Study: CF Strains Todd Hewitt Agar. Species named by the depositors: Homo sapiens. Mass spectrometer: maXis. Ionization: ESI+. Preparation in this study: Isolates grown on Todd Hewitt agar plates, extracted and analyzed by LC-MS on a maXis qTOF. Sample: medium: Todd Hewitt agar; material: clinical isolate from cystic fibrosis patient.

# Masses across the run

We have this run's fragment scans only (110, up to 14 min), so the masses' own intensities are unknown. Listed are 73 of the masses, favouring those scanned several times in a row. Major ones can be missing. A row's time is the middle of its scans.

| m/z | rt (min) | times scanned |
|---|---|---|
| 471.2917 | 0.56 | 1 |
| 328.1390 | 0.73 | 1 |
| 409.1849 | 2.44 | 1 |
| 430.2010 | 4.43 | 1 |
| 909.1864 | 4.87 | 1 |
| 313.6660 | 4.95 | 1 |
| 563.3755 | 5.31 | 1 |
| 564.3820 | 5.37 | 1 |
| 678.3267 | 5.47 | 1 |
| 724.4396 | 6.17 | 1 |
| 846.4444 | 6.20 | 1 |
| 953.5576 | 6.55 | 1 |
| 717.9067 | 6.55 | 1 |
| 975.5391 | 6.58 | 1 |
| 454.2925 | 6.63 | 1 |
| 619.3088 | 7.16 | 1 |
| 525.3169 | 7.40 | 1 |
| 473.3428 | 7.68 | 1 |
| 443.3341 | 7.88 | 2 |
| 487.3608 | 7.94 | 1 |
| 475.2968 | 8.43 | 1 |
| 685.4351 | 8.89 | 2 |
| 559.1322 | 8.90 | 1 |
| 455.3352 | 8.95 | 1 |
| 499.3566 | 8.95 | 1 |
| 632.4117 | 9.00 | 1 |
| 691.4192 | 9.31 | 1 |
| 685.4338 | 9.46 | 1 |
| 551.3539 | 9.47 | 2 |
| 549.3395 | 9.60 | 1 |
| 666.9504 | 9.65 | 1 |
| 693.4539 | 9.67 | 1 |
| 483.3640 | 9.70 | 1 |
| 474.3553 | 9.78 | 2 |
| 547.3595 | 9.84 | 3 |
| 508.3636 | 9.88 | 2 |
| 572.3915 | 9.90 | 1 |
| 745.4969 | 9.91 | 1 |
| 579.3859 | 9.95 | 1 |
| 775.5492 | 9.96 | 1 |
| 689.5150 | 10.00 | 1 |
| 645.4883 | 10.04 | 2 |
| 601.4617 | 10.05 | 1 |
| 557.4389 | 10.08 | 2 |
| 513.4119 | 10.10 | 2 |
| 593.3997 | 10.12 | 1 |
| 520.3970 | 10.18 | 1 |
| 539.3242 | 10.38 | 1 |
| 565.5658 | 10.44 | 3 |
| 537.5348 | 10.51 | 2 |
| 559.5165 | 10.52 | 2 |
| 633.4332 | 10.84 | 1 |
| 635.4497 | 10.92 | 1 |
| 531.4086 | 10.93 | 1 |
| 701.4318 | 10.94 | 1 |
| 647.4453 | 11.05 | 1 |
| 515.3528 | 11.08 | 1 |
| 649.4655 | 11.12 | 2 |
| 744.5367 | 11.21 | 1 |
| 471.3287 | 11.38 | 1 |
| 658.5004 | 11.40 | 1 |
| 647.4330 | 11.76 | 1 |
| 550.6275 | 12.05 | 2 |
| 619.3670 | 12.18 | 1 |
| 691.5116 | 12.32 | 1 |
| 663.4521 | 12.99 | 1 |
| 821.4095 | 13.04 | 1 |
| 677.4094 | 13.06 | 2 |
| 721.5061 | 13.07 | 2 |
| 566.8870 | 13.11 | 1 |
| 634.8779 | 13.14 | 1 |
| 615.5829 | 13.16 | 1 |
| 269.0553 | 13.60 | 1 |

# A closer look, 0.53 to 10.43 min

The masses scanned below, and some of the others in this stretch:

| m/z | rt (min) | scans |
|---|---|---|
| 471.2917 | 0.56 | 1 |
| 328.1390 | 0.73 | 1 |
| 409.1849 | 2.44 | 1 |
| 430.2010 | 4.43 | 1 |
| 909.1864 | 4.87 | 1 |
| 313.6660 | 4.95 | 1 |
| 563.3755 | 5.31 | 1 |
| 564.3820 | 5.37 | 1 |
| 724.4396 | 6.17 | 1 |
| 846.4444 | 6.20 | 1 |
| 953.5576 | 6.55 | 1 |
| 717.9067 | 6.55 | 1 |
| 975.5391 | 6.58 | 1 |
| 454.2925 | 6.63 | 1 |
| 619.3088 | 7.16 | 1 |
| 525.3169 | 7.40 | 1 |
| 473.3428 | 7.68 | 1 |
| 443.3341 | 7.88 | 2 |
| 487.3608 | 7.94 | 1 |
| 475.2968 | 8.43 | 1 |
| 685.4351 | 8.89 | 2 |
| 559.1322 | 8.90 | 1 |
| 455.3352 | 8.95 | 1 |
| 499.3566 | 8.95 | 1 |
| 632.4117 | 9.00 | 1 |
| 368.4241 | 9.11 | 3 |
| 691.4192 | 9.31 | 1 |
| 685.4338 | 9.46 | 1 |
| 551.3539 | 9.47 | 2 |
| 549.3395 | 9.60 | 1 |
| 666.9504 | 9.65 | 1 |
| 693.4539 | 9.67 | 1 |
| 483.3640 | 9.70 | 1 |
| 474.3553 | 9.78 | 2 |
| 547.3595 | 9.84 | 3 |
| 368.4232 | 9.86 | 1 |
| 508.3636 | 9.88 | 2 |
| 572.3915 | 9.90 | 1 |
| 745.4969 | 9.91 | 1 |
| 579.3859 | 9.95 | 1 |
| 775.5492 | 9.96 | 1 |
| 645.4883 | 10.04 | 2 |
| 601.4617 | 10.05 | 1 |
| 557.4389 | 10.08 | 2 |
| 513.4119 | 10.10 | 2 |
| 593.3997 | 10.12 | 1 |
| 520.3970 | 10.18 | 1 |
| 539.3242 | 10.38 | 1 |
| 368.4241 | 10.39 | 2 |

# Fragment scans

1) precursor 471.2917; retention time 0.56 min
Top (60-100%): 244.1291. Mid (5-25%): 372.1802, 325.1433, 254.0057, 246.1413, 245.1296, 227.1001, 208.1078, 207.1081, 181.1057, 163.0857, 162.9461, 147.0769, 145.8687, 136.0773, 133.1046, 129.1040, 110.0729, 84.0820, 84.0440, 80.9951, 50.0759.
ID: Ion C21H39N6O6+, likely [M+H]+ of C21H38N6O6; structure open. This scan alone may not settle the call.
Chance of each structure for C21H38N6O6 [M+H]+: CC(C)C(NC(=O)C(N)CCCCN)C(=O)N1CCCC1C(=O)NC(CCC(N)=O)C(=O)O (in silico) 0.14 | not listed 0.86
Peak formulas, by exact mass: m/z 84.0440 C4H6NO+ | m/z 147.0769 C5H11N2O3+ | m/z 163.0857 C9H11N2O+ | m/z 181.1057 C7H17O5+ | m/z 207.1081 C6H15N4O4+ | m/z 208.1078 C10H14N3O2+ | m/z 244.1291 C10H18N3O4+

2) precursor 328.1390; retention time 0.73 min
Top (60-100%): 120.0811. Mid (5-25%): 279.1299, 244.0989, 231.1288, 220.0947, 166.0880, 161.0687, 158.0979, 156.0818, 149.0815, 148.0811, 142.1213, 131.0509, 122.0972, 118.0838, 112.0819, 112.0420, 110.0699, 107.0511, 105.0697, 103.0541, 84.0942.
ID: Tentative composition C15H22NO7+. Class: Carboxylic acids and derivatives.
Peak formulas, by exact mass: m/z 103.0541 C8H7+ | m/z 105.0697 C8H9+ | m/z 120.0811 C8H10N+ | m/z 122.0972 C8H12N+ | m/z 142.1213 C8H16NO+ loss of C7H6O6 | m/z 149.0815 C6H13O4+ loss of C9H9NO3 | m/z 220.0947 C12H14NO3+ loss of C3H8O4

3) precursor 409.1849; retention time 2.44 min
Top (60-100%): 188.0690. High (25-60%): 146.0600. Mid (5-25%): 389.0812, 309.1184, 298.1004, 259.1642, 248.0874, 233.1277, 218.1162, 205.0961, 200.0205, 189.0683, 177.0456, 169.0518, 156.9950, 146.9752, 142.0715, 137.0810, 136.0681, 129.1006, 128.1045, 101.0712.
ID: Ion C22H25N4O4+, likely [M+H]+ of C22H24N4O4; structure open. This scan alone may not settle the call.
Peak formulas, by exact mass: m/z 101.0712 C4H9N2O+ | m/z 129.1006 C6H13N2O+ | m/z 146.0600 C9H8NO+ | m/z 188.0690 C11H10NO2+ | m/z 189.0683 C15H9+ | m/z 205.0961 C11H13N2O2+ | m/z 218.1162 C13H16NO2+ loss of C9H9N3O2 | m/z 233.1277 C13H17N2O2+ loss of C9H8N2O2

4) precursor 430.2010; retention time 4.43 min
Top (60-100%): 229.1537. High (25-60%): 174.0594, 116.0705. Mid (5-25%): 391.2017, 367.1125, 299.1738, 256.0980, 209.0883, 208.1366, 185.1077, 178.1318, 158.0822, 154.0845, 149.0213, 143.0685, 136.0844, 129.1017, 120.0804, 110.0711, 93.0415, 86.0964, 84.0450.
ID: By mass alone: 120.0804 C8H10N+, 116.0705 C5H10NO2+, 86.0964 C5H12N+, 84.0450 C4H6NO+. Formula: undetermined. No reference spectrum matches.

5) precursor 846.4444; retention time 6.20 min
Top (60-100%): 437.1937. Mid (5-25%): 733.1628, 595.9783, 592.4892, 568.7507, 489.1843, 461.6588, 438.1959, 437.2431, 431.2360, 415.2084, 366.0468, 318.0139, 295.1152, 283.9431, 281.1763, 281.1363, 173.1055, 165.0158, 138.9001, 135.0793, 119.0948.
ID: Tentative composition C48H64NO12+. Another ion of the same compound would help confirm this.
Peak formulas, by exact mass: m/z 135.0793 C9H11O+ | m/z 281.1363 C15H21O5+ | m/z 295.1152 C15H19O6+ | m/z 366.0468 C15H12NO10+ | m/z 415.2084 C24H31O6+ | m/z 431.2360 C32H31O+ | m/z 437.1937 C26H29O6+ | m/z 437.2431 C31H33O2+

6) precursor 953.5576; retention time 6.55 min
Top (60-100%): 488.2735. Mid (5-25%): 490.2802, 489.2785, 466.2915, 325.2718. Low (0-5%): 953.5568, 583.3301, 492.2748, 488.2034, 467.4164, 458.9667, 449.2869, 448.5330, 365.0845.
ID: Probably LPE 17:1, C22H44NO7P, as [2M+Na]+. Another ion of the same compound would help confirm this.

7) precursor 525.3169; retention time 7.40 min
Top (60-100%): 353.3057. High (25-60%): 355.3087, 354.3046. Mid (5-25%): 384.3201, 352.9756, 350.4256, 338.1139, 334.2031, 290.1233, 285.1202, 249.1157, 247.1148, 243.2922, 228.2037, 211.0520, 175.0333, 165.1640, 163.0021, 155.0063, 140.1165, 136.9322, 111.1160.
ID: By mass alone: 165.1640 C12H21+, 111.1160 C8H15+. Formula: undetermined. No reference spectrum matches.

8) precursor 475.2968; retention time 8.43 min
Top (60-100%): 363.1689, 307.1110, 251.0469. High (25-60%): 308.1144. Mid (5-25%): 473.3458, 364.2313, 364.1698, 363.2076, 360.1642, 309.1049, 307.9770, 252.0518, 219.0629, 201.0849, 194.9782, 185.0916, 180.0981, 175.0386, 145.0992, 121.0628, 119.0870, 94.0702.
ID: Tentative composition C28H44O4P+.

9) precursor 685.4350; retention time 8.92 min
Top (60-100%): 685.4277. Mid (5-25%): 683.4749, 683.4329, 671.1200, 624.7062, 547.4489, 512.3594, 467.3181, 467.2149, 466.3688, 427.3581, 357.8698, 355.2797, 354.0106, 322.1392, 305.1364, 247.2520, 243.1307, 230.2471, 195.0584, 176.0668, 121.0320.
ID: The ion is C42H63NaO4P+. Another ion of the same compound would help confirm this.

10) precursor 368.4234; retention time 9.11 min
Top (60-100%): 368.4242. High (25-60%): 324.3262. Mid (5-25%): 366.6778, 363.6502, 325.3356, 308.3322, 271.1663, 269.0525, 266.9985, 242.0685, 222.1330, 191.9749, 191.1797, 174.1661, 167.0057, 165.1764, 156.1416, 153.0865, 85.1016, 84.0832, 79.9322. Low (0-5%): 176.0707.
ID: Tentative composition C25H54N+. This scan alone may not settle the call.

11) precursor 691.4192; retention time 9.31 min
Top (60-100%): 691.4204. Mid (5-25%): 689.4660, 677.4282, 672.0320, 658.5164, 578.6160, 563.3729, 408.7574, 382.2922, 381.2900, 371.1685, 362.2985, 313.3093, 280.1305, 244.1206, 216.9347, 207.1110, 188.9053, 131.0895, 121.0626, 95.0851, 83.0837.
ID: Tentative composition C40H60NaO8+. Another ion of the same compound would help confirm this.

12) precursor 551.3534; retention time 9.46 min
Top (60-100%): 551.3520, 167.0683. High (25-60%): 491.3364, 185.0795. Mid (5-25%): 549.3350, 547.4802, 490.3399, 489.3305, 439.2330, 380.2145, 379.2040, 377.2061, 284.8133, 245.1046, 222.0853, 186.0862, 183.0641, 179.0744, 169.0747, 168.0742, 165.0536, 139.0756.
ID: Tentative composition C29H52NaO8+. This scan alone may not settle the call.

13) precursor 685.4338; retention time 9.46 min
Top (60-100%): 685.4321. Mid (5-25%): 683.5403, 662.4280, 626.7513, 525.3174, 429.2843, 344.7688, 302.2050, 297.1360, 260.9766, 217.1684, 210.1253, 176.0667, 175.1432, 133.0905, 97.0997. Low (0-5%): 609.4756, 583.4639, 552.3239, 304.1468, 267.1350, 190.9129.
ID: The ion is C42H63NaO4P+. Another ion of the same compound would help confirm this.

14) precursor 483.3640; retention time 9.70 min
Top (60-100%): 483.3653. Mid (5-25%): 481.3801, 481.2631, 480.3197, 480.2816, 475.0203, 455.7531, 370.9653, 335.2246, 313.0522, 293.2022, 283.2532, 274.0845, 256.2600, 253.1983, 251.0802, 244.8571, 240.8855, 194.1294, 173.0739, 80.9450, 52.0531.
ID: Tentative composition C26H52NaO6+. Another ion of the same compound would help confirm this. Some main peaks are unassigned, so the spectrum may be mixed.

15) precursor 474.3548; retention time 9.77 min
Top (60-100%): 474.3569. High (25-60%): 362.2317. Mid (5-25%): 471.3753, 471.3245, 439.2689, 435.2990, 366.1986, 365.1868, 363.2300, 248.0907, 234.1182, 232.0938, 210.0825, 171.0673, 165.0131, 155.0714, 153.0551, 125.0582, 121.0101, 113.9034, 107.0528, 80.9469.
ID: Tentative composition C29H48NO4+. This scan alone may not settle the call.

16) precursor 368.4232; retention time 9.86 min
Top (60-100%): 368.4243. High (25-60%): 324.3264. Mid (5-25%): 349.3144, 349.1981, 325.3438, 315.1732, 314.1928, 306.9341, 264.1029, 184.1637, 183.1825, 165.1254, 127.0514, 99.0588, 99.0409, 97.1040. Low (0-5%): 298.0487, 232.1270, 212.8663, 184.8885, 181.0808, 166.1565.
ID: Tentative composition C25H54N+. This scan alone may not settle the call.

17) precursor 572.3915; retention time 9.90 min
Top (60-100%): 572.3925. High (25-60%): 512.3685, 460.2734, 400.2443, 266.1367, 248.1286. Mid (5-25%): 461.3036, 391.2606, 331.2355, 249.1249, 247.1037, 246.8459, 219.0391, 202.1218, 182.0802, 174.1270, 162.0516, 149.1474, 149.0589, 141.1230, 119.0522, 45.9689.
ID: Losses from the precursor: C2H4O2 to 512.3685. By mass alone: 174.1270 C12H16N+. Formula: undetermined. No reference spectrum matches.

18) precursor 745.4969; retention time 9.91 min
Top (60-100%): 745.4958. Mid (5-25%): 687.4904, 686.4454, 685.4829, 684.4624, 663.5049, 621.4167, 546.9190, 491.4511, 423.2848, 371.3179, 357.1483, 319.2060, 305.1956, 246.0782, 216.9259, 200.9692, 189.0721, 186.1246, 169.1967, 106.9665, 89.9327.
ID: Tentative composition C38H75NaO10P+. This scan alone may not settle the call.
Peak formulas, by exact mass: m/z 189.0721 C6H14NaO5+ | m/z 305.1956 C15H29O6+ | m/z 319.2060 C23H27O+ | m/z 423.2848 C21H44O6P+ | m/z 745.4958 C38H75NaO10P+ precursor

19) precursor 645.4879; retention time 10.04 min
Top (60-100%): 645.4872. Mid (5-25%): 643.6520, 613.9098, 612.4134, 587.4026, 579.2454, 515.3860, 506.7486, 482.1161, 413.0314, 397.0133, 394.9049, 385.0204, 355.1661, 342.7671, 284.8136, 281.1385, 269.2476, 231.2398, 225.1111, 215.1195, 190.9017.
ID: Tentative composition C34H70NaO9+. Another ion of the same compound would help confirm this.

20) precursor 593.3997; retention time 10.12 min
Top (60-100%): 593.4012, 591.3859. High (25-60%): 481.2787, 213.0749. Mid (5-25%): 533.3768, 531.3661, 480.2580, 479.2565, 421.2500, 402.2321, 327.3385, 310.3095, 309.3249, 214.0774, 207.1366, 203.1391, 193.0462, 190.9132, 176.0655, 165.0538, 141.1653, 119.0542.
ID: Tentative composition C32H58NaO8+. This scan alone may not settle the call.

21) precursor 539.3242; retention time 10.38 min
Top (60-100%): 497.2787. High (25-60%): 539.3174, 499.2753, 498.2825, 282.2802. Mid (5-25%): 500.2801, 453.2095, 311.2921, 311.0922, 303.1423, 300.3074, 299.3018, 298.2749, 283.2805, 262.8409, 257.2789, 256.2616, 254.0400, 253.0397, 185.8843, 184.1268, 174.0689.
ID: The ion is C31H49NaO4P+. Another ion of the same compound would help confirm this. Some main peaks are unassigned, so the spectrum may be mixed.

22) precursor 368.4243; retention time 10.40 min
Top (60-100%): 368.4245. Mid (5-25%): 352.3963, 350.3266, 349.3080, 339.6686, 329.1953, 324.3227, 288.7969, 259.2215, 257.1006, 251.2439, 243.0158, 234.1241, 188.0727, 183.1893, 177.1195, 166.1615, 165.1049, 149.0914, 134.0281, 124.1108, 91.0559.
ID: Tentative composition C25H54N+.

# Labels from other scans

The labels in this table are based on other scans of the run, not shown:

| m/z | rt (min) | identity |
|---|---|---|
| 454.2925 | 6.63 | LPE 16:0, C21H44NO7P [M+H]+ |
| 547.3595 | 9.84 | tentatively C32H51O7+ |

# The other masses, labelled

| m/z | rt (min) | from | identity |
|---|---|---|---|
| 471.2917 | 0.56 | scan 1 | probably C21H38N6O6 [M+H]+ |
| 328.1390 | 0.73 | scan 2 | tentatively C15H22NO7+ |
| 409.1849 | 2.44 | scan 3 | probably C22H24N4O4 [M+H]+ |
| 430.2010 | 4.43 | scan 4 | unassigned |
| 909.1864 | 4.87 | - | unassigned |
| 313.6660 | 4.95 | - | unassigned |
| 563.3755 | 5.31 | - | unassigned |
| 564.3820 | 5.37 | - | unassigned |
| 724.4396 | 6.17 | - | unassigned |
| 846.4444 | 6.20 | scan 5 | tentatively C48H64NO12+ |
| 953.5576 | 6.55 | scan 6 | likely LPE 17:1, C22H44NO7P [2M+Na]+ |
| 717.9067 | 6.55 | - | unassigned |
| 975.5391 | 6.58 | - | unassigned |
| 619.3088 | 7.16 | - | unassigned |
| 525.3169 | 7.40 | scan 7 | unassigned |
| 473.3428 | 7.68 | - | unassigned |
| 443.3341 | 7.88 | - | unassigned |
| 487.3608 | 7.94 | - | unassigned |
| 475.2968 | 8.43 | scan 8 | tentatively C28H44O4P+ |
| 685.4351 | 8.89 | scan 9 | probably C42H63NaO4P+ |
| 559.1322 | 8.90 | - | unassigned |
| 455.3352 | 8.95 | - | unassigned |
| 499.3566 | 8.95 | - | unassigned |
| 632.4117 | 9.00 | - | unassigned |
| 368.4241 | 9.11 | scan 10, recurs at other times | tentatively C25H54N+ (perhaps background, or a peak's tail) |
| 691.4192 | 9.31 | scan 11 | tentatively C40H60NaO8+ |
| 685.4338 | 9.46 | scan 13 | probably C42H63NaO4P+ |
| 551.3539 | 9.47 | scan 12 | tentatively C29H52NaO8+ |
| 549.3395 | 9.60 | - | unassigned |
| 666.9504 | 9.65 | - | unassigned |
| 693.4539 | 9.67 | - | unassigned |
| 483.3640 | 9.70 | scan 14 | tentatively C26H52NaO6+ (the spectrum may be mixed) |
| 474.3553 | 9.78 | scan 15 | tentatively C29H48NO4+ |
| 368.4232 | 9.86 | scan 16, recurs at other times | tentatively C25H54N+ (perhaps background, or a peak's tail) |
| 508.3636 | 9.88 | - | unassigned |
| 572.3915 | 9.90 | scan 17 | unassigned |
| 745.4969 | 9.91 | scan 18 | tentatively C38H75NaO10P+ |
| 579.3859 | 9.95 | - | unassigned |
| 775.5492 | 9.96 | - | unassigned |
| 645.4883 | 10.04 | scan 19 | tentatively C34H70NaO9+, in a PEG-type series, so probably a contaminant |
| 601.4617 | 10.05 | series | likely a PEG-type polymer or detergent, in a series 44.026 Da apart in neutral mass |
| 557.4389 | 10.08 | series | likely a PEG-type polymer or detergent, in a series 44.026 Da apart in neutral mass |
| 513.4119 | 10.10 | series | likely a PEG-type polymer or detergent, in a series 44.026 Da apart in neutral mass |
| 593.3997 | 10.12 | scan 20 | tentatively C32H58NaO8+ |
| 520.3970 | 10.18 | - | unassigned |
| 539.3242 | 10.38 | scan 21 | probably C31H49NaO4P+ (the spectrum may be mixed) |
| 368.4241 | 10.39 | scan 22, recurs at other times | tentatively C25H54N+ (perhaps background, or a peak's tail) |